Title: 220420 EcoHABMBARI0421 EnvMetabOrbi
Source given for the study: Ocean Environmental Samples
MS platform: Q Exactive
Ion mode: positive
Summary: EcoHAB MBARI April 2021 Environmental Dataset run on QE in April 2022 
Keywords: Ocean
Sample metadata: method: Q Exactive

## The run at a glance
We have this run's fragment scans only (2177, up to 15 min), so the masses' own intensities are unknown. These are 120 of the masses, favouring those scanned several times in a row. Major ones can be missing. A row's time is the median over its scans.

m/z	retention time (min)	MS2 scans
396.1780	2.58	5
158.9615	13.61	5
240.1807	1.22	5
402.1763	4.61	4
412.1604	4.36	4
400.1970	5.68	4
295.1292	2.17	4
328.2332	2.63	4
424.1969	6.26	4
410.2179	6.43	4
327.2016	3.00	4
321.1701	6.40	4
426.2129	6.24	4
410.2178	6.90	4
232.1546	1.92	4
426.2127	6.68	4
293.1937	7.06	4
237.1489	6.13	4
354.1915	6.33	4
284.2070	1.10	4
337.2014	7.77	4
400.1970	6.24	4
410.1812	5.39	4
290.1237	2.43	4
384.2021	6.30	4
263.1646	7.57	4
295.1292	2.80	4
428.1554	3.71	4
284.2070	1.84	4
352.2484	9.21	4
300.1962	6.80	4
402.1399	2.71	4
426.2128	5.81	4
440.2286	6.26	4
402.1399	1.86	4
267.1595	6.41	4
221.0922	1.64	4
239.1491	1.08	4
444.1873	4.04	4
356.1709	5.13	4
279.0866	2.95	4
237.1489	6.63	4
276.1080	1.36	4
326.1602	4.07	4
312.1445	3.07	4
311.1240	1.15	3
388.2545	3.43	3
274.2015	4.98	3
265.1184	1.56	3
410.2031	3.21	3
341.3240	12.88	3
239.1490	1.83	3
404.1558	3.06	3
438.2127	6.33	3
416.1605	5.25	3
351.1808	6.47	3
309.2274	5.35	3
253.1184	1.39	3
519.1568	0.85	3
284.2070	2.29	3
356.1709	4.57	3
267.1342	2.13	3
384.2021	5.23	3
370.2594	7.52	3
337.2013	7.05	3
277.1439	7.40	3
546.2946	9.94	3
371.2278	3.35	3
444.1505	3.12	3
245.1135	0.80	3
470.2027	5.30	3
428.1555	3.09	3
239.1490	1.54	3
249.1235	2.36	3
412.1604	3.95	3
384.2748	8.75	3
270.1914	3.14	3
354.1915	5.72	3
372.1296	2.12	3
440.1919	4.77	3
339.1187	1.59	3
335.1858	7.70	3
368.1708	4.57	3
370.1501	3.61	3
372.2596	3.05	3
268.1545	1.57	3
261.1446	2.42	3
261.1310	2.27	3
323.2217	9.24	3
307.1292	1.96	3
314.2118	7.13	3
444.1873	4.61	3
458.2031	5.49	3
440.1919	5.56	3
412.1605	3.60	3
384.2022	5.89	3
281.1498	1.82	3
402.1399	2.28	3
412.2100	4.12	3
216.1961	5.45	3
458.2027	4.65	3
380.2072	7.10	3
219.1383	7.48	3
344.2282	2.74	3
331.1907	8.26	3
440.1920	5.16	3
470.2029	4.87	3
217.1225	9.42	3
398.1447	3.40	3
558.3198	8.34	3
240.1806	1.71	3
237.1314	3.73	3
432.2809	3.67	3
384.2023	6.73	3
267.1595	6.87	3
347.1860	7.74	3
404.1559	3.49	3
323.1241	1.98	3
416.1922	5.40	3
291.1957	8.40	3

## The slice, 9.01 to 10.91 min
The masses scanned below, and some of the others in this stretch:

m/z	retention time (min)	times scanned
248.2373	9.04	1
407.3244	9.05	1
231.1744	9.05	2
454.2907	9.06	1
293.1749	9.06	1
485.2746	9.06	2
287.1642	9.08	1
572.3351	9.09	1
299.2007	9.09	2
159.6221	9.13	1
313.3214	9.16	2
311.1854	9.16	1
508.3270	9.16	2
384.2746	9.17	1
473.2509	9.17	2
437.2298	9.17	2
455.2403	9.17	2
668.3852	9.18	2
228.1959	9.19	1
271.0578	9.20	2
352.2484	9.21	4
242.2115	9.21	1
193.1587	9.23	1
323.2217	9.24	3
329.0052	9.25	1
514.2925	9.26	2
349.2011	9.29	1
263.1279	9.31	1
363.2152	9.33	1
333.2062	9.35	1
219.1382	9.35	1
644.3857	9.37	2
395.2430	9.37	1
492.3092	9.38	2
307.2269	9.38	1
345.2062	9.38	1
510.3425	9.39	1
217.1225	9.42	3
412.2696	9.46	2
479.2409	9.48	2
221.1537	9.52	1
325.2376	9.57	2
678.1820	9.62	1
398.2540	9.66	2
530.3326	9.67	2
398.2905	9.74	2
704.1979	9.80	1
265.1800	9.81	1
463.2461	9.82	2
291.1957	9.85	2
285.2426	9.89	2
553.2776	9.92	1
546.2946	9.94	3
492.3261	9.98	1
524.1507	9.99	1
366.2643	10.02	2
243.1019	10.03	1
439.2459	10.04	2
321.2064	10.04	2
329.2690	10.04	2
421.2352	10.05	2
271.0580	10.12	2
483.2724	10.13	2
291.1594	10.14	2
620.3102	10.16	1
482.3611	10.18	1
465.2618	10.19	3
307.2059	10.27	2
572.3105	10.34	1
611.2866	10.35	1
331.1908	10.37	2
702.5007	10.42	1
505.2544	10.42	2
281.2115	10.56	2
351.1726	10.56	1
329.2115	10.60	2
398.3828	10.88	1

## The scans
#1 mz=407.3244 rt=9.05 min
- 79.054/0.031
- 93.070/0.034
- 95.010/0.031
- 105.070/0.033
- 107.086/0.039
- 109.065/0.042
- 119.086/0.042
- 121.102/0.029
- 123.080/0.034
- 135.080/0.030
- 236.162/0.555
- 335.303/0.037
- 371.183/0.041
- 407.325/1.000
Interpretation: Ion C22H44N2NaO3+, likely [M+Na]+ of C22H44N2O3; structure open. This ion alone may not settle the call. Confidence 0.86.
Annotated peaks:
  m/z 407.325 C22H44N2NaO3+ precursor
  m/z 335.303 C19H40N2NaO+ loss of C3H4O2
  m/z 236.162 C12H23NNaO2+ loss of C10H21NO
  m/z 135.080 C9H11O+
  m/z 123.080 C8H11O+
  m/z 121.102 C9H13+
  m/z 119.086 C9H11+
  m/z 109.065 C7H9O+
  m/z 107.086 C8H11+
  m/z 105.070 C8H9+
  m/z 95.010 C3H4NaO2+
  m/z 93.070 C7H9+
  m/z 79.054 C6H7+

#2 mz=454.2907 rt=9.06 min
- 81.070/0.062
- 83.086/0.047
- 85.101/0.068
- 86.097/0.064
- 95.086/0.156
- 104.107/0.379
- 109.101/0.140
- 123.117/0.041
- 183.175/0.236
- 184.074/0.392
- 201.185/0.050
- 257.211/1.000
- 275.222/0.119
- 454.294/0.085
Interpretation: Fragments with one fitting formula: 109.101 C8H13+, 104.107 C5H14NO+, 95.086 C7H11+, 86.097 C5H12N+, 85.101 C6H13+, 81.070 C6H9+.

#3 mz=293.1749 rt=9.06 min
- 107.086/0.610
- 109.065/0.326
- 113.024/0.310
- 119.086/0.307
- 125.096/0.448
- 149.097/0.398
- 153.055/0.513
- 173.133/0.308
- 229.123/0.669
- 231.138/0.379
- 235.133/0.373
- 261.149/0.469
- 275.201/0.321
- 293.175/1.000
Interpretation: Composition C17H25O4+; not identified further. Confidence 1.00.
Annotated peaks:
  m/z 293.175 C17H25O4+ precursor
  m/z 261.149 C16H21O3+ loss of CH4O
  m/z 235.133 C14H19O3+ loss of C3H6O
  m/z 231.138 C15H19O2+ loss of C2H6O2
  m/z 229.123 C15H17O2+
  m/z 173.133 C13H17+ loss of C4H8O4
  m/z 153.055 C8H9O3+ loss of C9H16O
  m/z 149.097 C10H13O+ loss of C7H12O3
  m/z 125.096 C8H13O+ loss of C9H12O3
  m/z 119.086 C9H11+ loss of C8H14O4
  m/z 113.024 C5H5O3+ loss of C12H20O
  m/z 109.065 C7H9O+ loss of C10H16O3
  m/z 107.086 C8H11+ loss of C9H14O4

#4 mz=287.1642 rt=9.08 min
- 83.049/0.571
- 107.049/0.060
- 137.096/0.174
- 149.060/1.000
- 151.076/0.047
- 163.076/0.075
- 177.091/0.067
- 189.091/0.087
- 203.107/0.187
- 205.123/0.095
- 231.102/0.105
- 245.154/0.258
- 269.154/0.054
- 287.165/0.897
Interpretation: Composition C18H23O3+; not identified further. Confidence 1.00.
Annotated peaks:
  m/z 287.165 C18H23O3+ precursor
  m/z 269.154 C18H21O2+ loss of H2O
  m/z 245.154 C16H21O2+ loss of C2H2O
  m/z 231.102 C14H15O3+ loss of C4H8
  m/z 205.123 C13H17O2+ loss of C5H6O
  m/z 203.107 C13H15O2+ loss of C5H8O
  m/z 189.091 C12H13O2+ loss of C6H10O
  m/z 177.091 C11H13O2+ loss of C7H10O
  m/z 163.076 C10H11O2+ loss of C8H12O
  m/z 151.076 C9H11O2+ loss of C9H12O
  m/z 149.060 C9H9O2+ loss of C9H14O
  m/z 137.096 C9H13O+ loss of C9H10O2
  m/z 107.049 C7H7O+ loss of C11H16O2
  m/z 83.049 C5H7O+

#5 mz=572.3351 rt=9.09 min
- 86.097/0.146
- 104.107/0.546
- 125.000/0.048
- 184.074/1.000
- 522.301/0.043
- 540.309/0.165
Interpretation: Best ion formula, uncertain: C29H51NO8P+.
Annotated peaks:
  m/z 540.309 C28H47NO7P+ loss of CH4O
  m/z 184.074 C5H15NO4P+
  m/z 125.000 C2H6O4P+
  m/z 104.107 C5H14NO+
  m/z 86.097 C5H12N+

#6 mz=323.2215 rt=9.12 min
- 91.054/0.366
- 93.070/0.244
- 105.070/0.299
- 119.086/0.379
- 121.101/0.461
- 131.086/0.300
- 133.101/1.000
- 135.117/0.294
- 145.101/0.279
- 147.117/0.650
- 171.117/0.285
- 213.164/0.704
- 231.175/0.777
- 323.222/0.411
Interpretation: Composition C19H31O4+; not identified further. Confidence 1.00.
Annotated peaks:
  m/z 323.222 C19H31O4+ precursor
  m/z 231.175 C16H23O+ loss of C3H8O3
  m/z 213.164 C16H21+
  m/z 171.117 C13H15+
  m/z 147.117 C11H15+ loss of C8H16O4
  m/z 145.101 C11H13+ loss of C8H18O4
  m/z 135.117 C10H15+ loss of C9H16O4
  m/z 133.101 C10H13+ loss of C9H18O4
  m/z 131.086 C10H11+ loss of C9H20O4
  m/z 121.101 C9H13+
  m/z 119.086 C9H11+
  m/z 105.070 C8H9+
  m/z 93.070 C7H9+
  m/z 91.054 C7H7+

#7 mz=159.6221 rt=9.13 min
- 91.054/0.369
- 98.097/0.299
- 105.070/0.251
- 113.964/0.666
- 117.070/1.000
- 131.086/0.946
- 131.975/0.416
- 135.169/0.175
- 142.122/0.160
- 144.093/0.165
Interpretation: Unknown.

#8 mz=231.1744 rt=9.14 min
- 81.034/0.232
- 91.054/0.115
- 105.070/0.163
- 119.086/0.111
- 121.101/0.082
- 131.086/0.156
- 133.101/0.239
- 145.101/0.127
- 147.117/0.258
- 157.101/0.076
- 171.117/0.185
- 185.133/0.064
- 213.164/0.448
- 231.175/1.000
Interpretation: Composition C16H23O+; not identified further. Confidence 1.00.
Annotated peaks:
  m/z 231.175 C16H23O+ precursor
  m/z 213.164 C16H21+ loss of H2O
  m/z 185.133 C14H17+ loss of C2H6O
  m/z 171.117 C13H15+ loss of C3H8O
  m/z 157.101 C12H13+ loss of C4H10O
  m/z 147.117 C11H15+ loss of C5H8O
  m/z 145.101 C11H13+ loss of C5H10O
  m/z 133.101 C10H13+ loss of C6H10O
  m/z 131.086 C10H11+ loss of C6H12O
  m/z 121.101 C9H13+ loss of C7H10O
  m/z 119.086 C9H11+ loss of C7H12O
  m/z 105.070 C8H9+ loss of C8H14O
  m/z 91.054 C7H7+ loss of C9H16O
  m/z 81.034 C5H5O+ loss of C11H18

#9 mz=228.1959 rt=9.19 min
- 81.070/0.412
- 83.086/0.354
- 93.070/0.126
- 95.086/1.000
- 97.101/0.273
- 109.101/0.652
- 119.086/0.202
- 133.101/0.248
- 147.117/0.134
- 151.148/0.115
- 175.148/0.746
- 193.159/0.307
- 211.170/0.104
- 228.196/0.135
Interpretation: Composition C13H26NO2+; not identified further. Confidence 1.00. Likely class: Fatty Acyls.
Annotated peaks:
  m/z 228.196 C13H26NO2+ precursor
  m/z 211.170 C13H23O2+ loss of NH3
  m/z 193.159 C13H21O+ loss of H2O + NH3
  m/z 175.148 C13H19+ loss of 2 H2O + NH3
  m/z 151.148 C11H19+ loss of C2H7NO2
  m/z 147.117 C11H15+
  m/z 133.101 C10H13+
  m/z 119.086 C9H11+
  m/z 109.101 C8H13+ loss of C5H13NO2
  m/z 97.101 C7H13+ loss of C6H13NO2
  m/z 95.086 C7H11+ loss of C6H15NO2
  m/z 93.070 C7H9+
  m/z 83.086 C6H11+ loss of C7H15NO2
  m/z 81.070 C6H9+ loss of C7H17NO2

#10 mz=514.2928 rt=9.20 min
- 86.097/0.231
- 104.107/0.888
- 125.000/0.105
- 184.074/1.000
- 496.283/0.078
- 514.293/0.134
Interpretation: lysophosphatidylcholine; LPC 18:5; C26H44NO7P; [M+H]+.
Annotated peaks:
  m/z 514.293 C26H45NO7P+ precursor
  m/z 496.283 C26H43NO6P+ loss of H2O
  m/z 184.074 C5H15NO4P+
  m/z 125.000 C2H6O4P+
  m/z 104.107 C5H14NO+
  m/z 86.097 C5H12N+

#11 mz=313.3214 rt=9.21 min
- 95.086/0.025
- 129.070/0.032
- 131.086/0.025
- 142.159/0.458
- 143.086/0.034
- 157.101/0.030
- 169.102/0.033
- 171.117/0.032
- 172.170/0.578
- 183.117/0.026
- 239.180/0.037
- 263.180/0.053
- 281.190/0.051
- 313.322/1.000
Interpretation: Ion C19H41N2O+, likely [M+H]+ of C19H40N2O; structure open. Confidence 0.94. Likely class: Carboxylic acids and derivatives.
Annotated peaks:
  m/z 313.322 C19H41N2O+ precursor
  m/z 172.170 C10H22NO+ loss of C9H19N
  m/z 142.159 C9H20N+ loss of C10H21NO
  m/z 95.086 C7H11+

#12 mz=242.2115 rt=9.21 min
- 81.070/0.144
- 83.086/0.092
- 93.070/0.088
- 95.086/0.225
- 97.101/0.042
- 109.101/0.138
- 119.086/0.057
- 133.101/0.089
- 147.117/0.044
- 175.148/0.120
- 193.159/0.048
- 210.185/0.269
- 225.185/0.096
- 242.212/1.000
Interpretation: Composition C14H28NO2+; not identified further. Confidence 1.00.
Annotated peaks:
  m/z 242.212 C14H28NO2+ precursor
  m/z 225.185 C14H25O2+ loss of NH3
  m/z 210.185 C13H24NO+ loss of CH4O
  m/z 193.159 C13H21O+
  m/z 175.148 C13H19+
  m/z 147.117 C11H15+
  m/z 133.101 C10H13+
  m/z 119.086 C9H11+
  m/z 109.101 C8H13+ loss of C6H15NO2
  m/z 97.101 C7H13+ loss of C7H15NO2
  m/z 95.086 C7H11+ loss of C7H17NO2
  m/z 93.070 C7H9+
  m/z 83.086 C6H11+ loss of C8H17NO2
  m/z 81.070 C6H9+ loss of C8H19NO2

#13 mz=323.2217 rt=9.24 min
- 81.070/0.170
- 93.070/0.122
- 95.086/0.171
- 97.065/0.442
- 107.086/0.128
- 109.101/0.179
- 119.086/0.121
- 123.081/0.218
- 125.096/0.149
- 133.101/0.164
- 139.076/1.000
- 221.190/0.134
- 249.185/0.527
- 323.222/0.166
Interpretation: Composition C19H31O4+; not identified further. Confidence 0.99.
Annotated peaks:
  m/z 323.222 C19H31O4+ precursor
  m/z 249.185 C16H25O2+ loss of C3H6O2
  m/z 221.190 C15H25O+ loss of C4H6O3
  m/z 139.076 C8H11O2+ loss of C11H20O2
  m/z 133.101 C10H13+ loss of C9H18O4
  m/z 125.096 C8H13O+ loss of C11H18O3
  m/z 123.081 C8H11O+
  m/z 119.086 C9H11+
  m/z 109.101 C8H13+
  m/z 107.086 C8H11+
  m/z 97.065 C6H9O+
  m/z 95.086 C7H11+
  m/z 93.070 C7H9+
  m/z 81.070 C6H9+

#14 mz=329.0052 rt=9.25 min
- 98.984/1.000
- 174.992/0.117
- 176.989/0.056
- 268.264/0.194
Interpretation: Tentative formulas, best first: C6H11N4O8P2+, score 0.11.

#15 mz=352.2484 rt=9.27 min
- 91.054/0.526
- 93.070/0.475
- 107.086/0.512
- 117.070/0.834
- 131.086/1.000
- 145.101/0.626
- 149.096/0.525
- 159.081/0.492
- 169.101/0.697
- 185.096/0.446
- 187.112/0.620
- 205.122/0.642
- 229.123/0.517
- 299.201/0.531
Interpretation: Ion C20H34NO4+, likely [M+NH4]+ of C20H30O4; structure open. Confidence 0.98.
Annotated peaks:
  m/z 299.201 C20H27O2+ loss of 2 H2O + NH3
  m/z 205.122 C13H17O2+ loss of C7H17NO2
  m/z 187.112 C13H15O+
  m/z 185.096 C13H13O+
  m/z 169.101 C13H13+
  m/z 159.081 C11H11O+
  m/z 149.096 C10H13O+
  m/z 145.101 C11H13+
  m/z 131.086 C10H11+
  m/z 117.070 C9H9+
  m/z 107.086 C8H11+
  m/z 93.070 C7H9+
  m/z 91.054 C7H7+

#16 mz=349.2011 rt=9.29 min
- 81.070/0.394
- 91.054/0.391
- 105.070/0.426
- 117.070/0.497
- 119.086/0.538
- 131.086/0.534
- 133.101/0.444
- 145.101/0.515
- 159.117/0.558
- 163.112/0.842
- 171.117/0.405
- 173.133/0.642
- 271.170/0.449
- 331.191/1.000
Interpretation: Ion C20H29O5+, likely [M+H]+ of C20H28O5; structure open. Confidence 0.89.
Annotated peaks:
  m/z 331.191 C20H27O4+ loss of H2O
  m/z 271.170 C18H23O2+ loss of C2H6O3
  m/z 173.133 C13H17+ loss of C7H12O5
  m/z 171.117 C13H15+ loss of C7H14O5
  m/z 163.112 C11H15O+ loss of C9H14O4
  m/z 159.117 C12H15+ loss of C8H14O5
  m/z 145.101 C11H13+
  m/z 133.101 C10H13+
  m/z 131.086 C10H11+
  m/z 119.086 C9H11+
  m/z 117.070 C9H9+
  m/z 105.070 C8H9+
  m/z 91.054 C7H7+
  m/z 81.070 C6H9+

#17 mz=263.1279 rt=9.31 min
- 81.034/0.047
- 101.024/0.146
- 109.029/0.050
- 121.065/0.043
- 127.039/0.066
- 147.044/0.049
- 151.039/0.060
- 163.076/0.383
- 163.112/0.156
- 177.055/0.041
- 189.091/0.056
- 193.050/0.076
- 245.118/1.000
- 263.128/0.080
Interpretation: Composition C15H19O4+; not identified further. Confidence 1.00.
Annotated peaks:
  m/z 263.128 C15H19O4+ precursor
  m/z 245.118 C15H17O3+ loss of H2O
  m/z 193.050 C10H9O4+ loss of C5H10
  m/z 189.091 C12H13O2+ loss of C3H6O2
  m/z 177.055 C10H9O3+ loss of C5H10O
  m/z 163.112 C11H15O+ loss of C4H4O3
  m/z 163.076 C10H11O2+ loss of C5H8O2
  m/z 151.039 C8H7O3+ loss of C7H12O
  m/z 147.044 C9H7O2+ loss of C6H12O2
  m/z 127.039 C6H7O3+ loss of C9H12O
  m/z 121.065 C8H9O+ loss of C7H10O3
  m/z 109.029 C6H5O2+ loss of C9H14O2
  m/z 101.024 C4H5O3+ loss of C11H14O
  m/z 81.034 C5H5O+ loss of C10H14O3

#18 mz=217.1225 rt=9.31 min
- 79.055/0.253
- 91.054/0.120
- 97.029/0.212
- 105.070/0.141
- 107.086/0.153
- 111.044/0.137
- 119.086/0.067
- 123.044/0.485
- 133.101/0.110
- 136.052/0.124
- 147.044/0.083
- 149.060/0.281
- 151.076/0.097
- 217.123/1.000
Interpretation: Composition C14H17O2+; not identified further. Confidence 1.00.
Annotated peaks:
  m/z 217.123 C14H17O2+ precursor
  m/z 151.076 C9H11O2+ loss of C5H6
  m/z 149.060 C9H9O2+ loss of C5H8
  m/z 147.044 C9H7O2+ loss of C5H10
  m/z 136.052 C8H8O2+•
  m/z 133.101 C10H13+ loss of C4H4O2
  m/z 123.044 C7H7O2+ loss of C7H10
  m/z 119.086 C9H11+ loss of C5H6O2
  m/z 111.044 C6H7O2+ loss of C8H10
  m/z 107.086 C8H11+ loss of C6H6O2
  m/z 105.070 C8H9+ loss of C6H8O2
  m/z 97.029 C5H5O2+ loss of C9H12
  m/z 91.054 C7H7+ loss of C7H10O2
  m/z 79.055 C6H7+ loss of C8H10O2

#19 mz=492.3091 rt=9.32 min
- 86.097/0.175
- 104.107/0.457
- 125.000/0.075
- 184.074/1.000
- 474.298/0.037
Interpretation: LPC 16:2, C24H46NO7P, [M+H]+; lysophosphatidylcholine by its class-specific fragments.
Annotated peaks:
  m/z 184.074 C5H15NO4P+
  m/z 125.000 C2H6O4P+
  m/z 104.107 C5H14NO+
  m/z 86.097 C5H12N+

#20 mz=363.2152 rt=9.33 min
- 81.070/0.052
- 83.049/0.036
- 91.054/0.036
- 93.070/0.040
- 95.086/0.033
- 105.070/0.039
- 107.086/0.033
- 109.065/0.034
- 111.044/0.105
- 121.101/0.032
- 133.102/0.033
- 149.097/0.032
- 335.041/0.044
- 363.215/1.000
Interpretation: Fragments with one fitting formula: 149.097 C10H13O+, 133.102 C10H13+, 121.101 C9H13+, 111.044 C6H7O2+, 109.065 C7H9O+, 107.086 C8H11+, 105.070 C8H9+, 95.086 C7H11+, 93.070 C7H9+, 91.054 C7H7+, 83.049 C5H7O+, 81.070 C6H9+.

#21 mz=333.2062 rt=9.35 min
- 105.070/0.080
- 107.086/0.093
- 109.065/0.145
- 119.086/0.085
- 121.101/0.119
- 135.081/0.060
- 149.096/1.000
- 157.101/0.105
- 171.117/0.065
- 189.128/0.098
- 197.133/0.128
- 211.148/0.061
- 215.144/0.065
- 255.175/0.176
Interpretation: Composition C20H29O4+; not identified further. Confidence 1.00.
Annotated peaks:
  m/z 255.175 C18H23O+ loss of C2H6O3
  m/z 215.144 C15H19O+ loss of C5H10O3
  m/z 211.148 C16H19+ loss of C4H10O4
  m/z 197.133 C15H17+ loss of C5H12O4
  m/z 189.128 C13H17O+ loss of C7H12O3
  m/z 171.117 C13H15+ loss of C7H14O4
  m/z 157.101 C12H13+ loss of C8H16O4
  m/z 149.096 C10H13O+ loss of C10H16O3
  m/z 135.081 C9H11O+ loss of C11H18O3
  m/z 121.101 C9H13+
  m/z 119.086 C9H11+
  m/z 109.065 C7H9O+
  m/z 107.086 C8H11+
  m/z 105.070 C8H9+

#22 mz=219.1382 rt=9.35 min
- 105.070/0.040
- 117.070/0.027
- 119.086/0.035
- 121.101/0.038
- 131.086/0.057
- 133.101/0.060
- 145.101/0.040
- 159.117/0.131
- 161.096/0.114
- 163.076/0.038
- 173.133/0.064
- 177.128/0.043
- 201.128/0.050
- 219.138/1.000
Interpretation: Composition C14H19O2+; not identified further. Confidence 1.00.
Annotated peaks:
  m/z 219.138 C14H19O2+ precursor
  m/z 201.128 C14H17O+ loss of H2O
  m/z 177.128 C12H17O+ loss of C2H2O
  m/z 173.133 C13H17+ loss of CH2O2
  m/z 163.076 C10H11O2+ loss of C4H8
  m/z 161.096 C11H13O+ loss of C3H6O
  m/z 159.117 C12H15+ loss of C2H4O2
  m/z 145.101 C11H13+ loss of C3H6O2
  m/z 133.101 C10H13+ loss of C4H6O2
  m/z 131.086 C10H11+ loss of C4H8O2
  m/z 121.101 C9H13+ loss of C5H6O2
  m/z 119.086 C9H11+ loss of C5H8O2
  m/z 117.070 C9H9+ loss of C5H10O2
  m/z 105.070 C8H9+ loss of C6H10O2

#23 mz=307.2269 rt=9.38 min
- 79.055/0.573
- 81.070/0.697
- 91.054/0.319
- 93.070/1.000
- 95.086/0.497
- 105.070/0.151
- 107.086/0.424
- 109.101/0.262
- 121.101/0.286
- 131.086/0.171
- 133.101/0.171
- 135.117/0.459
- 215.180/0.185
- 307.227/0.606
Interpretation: Composition C19H31O3+; not identified further. Confidence 1.00.
Annotated peaks:
  m/z 307.227 C19H31O3+ precursor
  m/z 215.180 C16H23+ loss of C3H8O3
  m/z 135.117 C10H15+ loss of C9H16O3
  m/z 133.101 C10H13+ loss of C9H18O3
  m/z 131.086 C10H11+ loss of C9H20O3
  m/z 121.101 C9H13+ loss of C10H18O3
  m/z 109.101 C8H13+ loss of C11H18O3
  m/z 107.086 C8H11+
  m/z 105.070 C8H9+
  m/z 95.086 C7H11+
  m/z 93.070 C7H9+
  m/z 91.054 C7H7+
  m/z 81.070 C6H9+
  m/z 79.055 C6H7+

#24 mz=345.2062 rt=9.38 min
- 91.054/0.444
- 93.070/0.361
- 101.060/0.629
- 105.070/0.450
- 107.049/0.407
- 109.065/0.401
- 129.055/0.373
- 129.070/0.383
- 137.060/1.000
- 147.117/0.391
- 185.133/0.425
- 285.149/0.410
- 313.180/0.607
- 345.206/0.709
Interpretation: Composition C21H29O4+; not identified further. Confidence 1.00.
Annotated peaks:
  m/z 345.206 C21H29O4+ precursor
  m/z 313.180 C20H25O3+ loss of CH4O
  m/z 285.149 C18H21O3+ loss of C3H8O
  m/z 185.133 C14H17+ loss of C7H12O4
  m/z 147.117 C11H15+ loss of C10H14O4
  m/z 137.060 C8H9O2+
  m/z 129.070 C10H9+
  m/z 129.055 C6H9O3+
  m/z 109.065 C7H9O+
  m/z 107.049 C7H7O+
  m/z 105.070 C8H9+
  m/z 101.060 C5H9O2+
  m/z 93.070 C7H9+
  m/z 91.054 C7H7+

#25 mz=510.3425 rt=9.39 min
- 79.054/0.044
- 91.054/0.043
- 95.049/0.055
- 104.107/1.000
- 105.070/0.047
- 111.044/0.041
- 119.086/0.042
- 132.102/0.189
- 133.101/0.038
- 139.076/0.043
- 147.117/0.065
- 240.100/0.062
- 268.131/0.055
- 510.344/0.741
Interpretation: Composition C28H48NO7+; not identified further. Confidence 0.94.
Annotated peaks:
  m/z 510.344 C28H48NO7+ precursor
  m/z 147.117 C11H15+
  m/z 139.076 C8H11O2+
  m/z 132.102 C6H14NO2+
  m/z 119.086 C9H11+
  m/z 111.044 C6H7O2+
  m/z 105.070 C8H9+
  m/z 104.107 C5H14NO+
  m/z 95.049 C6H7O+
  m/z 91.054 C7H7+
  m/z 79.054 C6H7+

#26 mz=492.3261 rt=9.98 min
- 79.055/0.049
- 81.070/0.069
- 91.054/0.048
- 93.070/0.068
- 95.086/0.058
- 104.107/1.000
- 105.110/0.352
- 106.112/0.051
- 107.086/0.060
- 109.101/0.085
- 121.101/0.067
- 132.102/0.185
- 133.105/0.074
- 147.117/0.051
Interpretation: Fragments with one fitting formula: 147.117 C11H15+, 132.102 C6H14NO2+, 121.101 C9H13+, 109.101 C8H13+, 107.086 C8H11+, 104.107 C5H14NO+, 95.086 C7H11+, 93.070 C7H9+, 81.070 C6H9+.

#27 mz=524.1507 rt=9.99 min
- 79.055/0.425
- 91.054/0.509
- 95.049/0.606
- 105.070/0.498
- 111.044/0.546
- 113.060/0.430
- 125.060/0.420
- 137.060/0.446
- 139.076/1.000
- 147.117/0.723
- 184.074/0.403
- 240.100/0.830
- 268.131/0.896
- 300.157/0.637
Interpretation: Fragments with one fitting formula: 147.117 C11H15+, 139.076 C8H11O2+, 137.060 C8H9O2+, 125.060 C7H9O2+, 113.060 C6H9O2+, 111.044 C6H7O2+, 105.070 C8H9+, 95.049 C6H7O+, 91.054 C7H7+, 79.055 C6H7+.

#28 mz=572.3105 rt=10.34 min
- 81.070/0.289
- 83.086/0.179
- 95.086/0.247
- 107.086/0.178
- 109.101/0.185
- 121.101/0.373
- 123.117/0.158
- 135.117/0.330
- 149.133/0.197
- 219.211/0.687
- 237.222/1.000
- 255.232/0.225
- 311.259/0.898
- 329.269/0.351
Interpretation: Probably SQMG 16:1, C25H46O11S, as [M+NH4]+. Confidence 0.78.
Annotated peaks:
  m/z 329.269 C19H37O4+
  m/z 311.259 C19H35O3+
  m/z 255.232 C16H31O2+
  m/z 237.222 C16H29O+
  m/z 219.211 C16H27+
  m/z 149.133 C11H17+
  m/z 135.117 C10H15+
  m/z 123.117 C9H15+
  m/z 121.101 C9H13+
  m/z 109.101 C8H13+
  m/z 107.086 C8H11+
  m/z 95.086 C7H11+
  m/z 83.086 C6H11+
  m/z 81.070 C6H9+

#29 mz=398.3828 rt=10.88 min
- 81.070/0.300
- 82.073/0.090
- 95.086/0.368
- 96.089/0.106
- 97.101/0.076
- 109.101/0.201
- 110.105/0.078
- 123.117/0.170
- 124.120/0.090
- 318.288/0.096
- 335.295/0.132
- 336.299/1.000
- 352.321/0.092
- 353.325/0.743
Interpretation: Neutral losses: C2H7N to 353.325. Fragments with one fitting formula: 123.117 C9H15+, 109.101 C8H13+, 97.101 C7H13+, 95.086 C7H11+, 81.070 C6H9+.

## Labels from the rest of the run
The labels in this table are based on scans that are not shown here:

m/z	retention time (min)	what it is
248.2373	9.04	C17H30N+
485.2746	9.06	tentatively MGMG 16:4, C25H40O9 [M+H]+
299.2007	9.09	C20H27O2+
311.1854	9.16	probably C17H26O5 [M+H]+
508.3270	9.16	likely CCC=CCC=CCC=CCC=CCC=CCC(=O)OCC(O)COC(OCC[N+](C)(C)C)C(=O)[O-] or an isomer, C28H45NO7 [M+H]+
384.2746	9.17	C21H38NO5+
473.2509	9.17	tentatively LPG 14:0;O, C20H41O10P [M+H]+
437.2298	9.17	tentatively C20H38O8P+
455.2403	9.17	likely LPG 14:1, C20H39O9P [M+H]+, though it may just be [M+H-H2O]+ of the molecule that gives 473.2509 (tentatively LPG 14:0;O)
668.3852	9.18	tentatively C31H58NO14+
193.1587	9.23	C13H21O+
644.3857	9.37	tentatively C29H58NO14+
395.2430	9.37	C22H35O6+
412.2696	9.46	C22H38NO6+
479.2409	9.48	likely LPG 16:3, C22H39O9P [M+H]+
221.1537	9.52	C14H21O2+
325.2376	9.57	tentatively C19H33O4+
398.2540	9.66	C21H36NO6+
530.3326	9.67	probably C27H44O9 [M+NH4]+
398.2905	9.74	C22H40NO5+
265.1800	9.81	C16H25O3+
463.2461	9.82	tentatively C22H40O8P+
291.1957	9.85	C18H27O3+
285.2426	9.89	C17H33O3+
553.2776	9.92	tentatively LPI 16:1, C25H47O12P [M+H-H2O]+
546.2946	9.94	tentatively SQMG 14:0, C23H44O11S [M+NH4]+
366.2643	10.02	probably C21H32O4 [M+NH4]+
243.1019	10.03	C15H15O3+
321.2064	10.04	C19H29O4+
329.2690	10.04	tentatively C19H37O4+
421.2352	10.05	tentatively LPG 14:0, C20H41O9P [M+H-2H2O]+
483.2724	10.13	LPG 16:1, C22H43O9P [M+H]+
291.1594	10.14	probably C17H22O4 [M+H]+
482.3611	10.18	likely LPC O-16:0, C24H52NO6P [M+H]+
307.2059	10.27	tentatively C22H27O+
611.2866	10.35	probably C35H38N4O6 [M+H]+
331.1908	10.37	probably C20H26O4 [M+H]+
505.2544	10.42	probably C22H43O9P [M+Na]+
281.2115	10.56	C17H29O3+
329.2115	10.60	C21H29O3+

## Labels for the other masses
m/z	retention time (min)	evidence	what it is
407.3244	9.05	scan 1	probably C22H44N2O3 [M+Na]+
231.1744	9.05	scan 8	C16H23O+
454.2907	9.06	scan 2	no label
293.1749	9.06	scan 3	C17H25O4+
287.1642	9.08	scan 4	C18H23O3+
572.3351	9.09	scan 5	tentatively C29H51NO8P+
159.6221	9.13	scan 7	no label
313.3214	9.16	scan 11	probably C19H40N2O [M+H]+
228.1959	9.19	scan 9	C13H26NO2+
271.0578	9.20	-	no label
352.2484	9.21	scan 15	probably C20H30O4 [M+NH4]+
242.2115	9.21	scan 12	C14H28NO2+
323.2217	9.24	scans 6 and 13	C19H31O4+
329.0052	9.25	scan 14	no label
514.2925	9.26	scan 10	LPC 18:5, C26H44NO7P [M+H]+
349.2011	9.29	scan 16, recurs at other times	probably C20H28O5 [M+H]+ (perhaps background, or a peak's tail)
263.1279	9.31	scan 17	C15H19O4+
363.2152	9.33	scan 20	no label
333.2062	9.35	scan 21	C20H29O4+
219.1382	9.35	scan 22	C14H19O2+
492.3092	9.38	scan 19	LPC 16:2, C24H46NO7P [M+H]+
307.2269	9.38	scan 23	C19H31O3+
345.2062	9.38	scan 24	C21H29O4+
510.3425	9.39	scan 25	C28H48NO7+
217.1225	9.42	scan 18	C14H17O2+
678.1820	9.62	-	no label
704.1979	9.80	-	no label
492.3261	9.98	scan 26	no label
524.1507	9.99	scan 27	no label
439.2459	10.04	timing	probably [M+H-H2O]+ of the molecule that gives 421.2352 (tentatively LPG 14:0)
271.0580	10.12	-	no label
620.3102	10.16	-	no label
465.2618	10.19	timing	probably [M+H-H2O]+ of the molecule that gives 483.2724 (LPG 16:1)
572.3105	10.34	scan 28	likely SQMG 16:1, C25H46O11S [M+NH4]+
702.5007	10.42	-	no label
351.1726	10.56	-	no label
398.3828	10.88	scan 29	no label

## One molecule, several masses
- At 10.05 min, 2 masses probably come from one molecule, tentatively LPG 14:0 (C20H41O9P): 421.2352 [M+H-2H2O]+ and 439.2459 [M+H-H2O]+.
- At 10.13 min, 2 masses probably come from one molecule, LPG 16:1 (C22H43O9P): 483.2724 [M+H]+ and 465.2618 [M+H-H2O]+.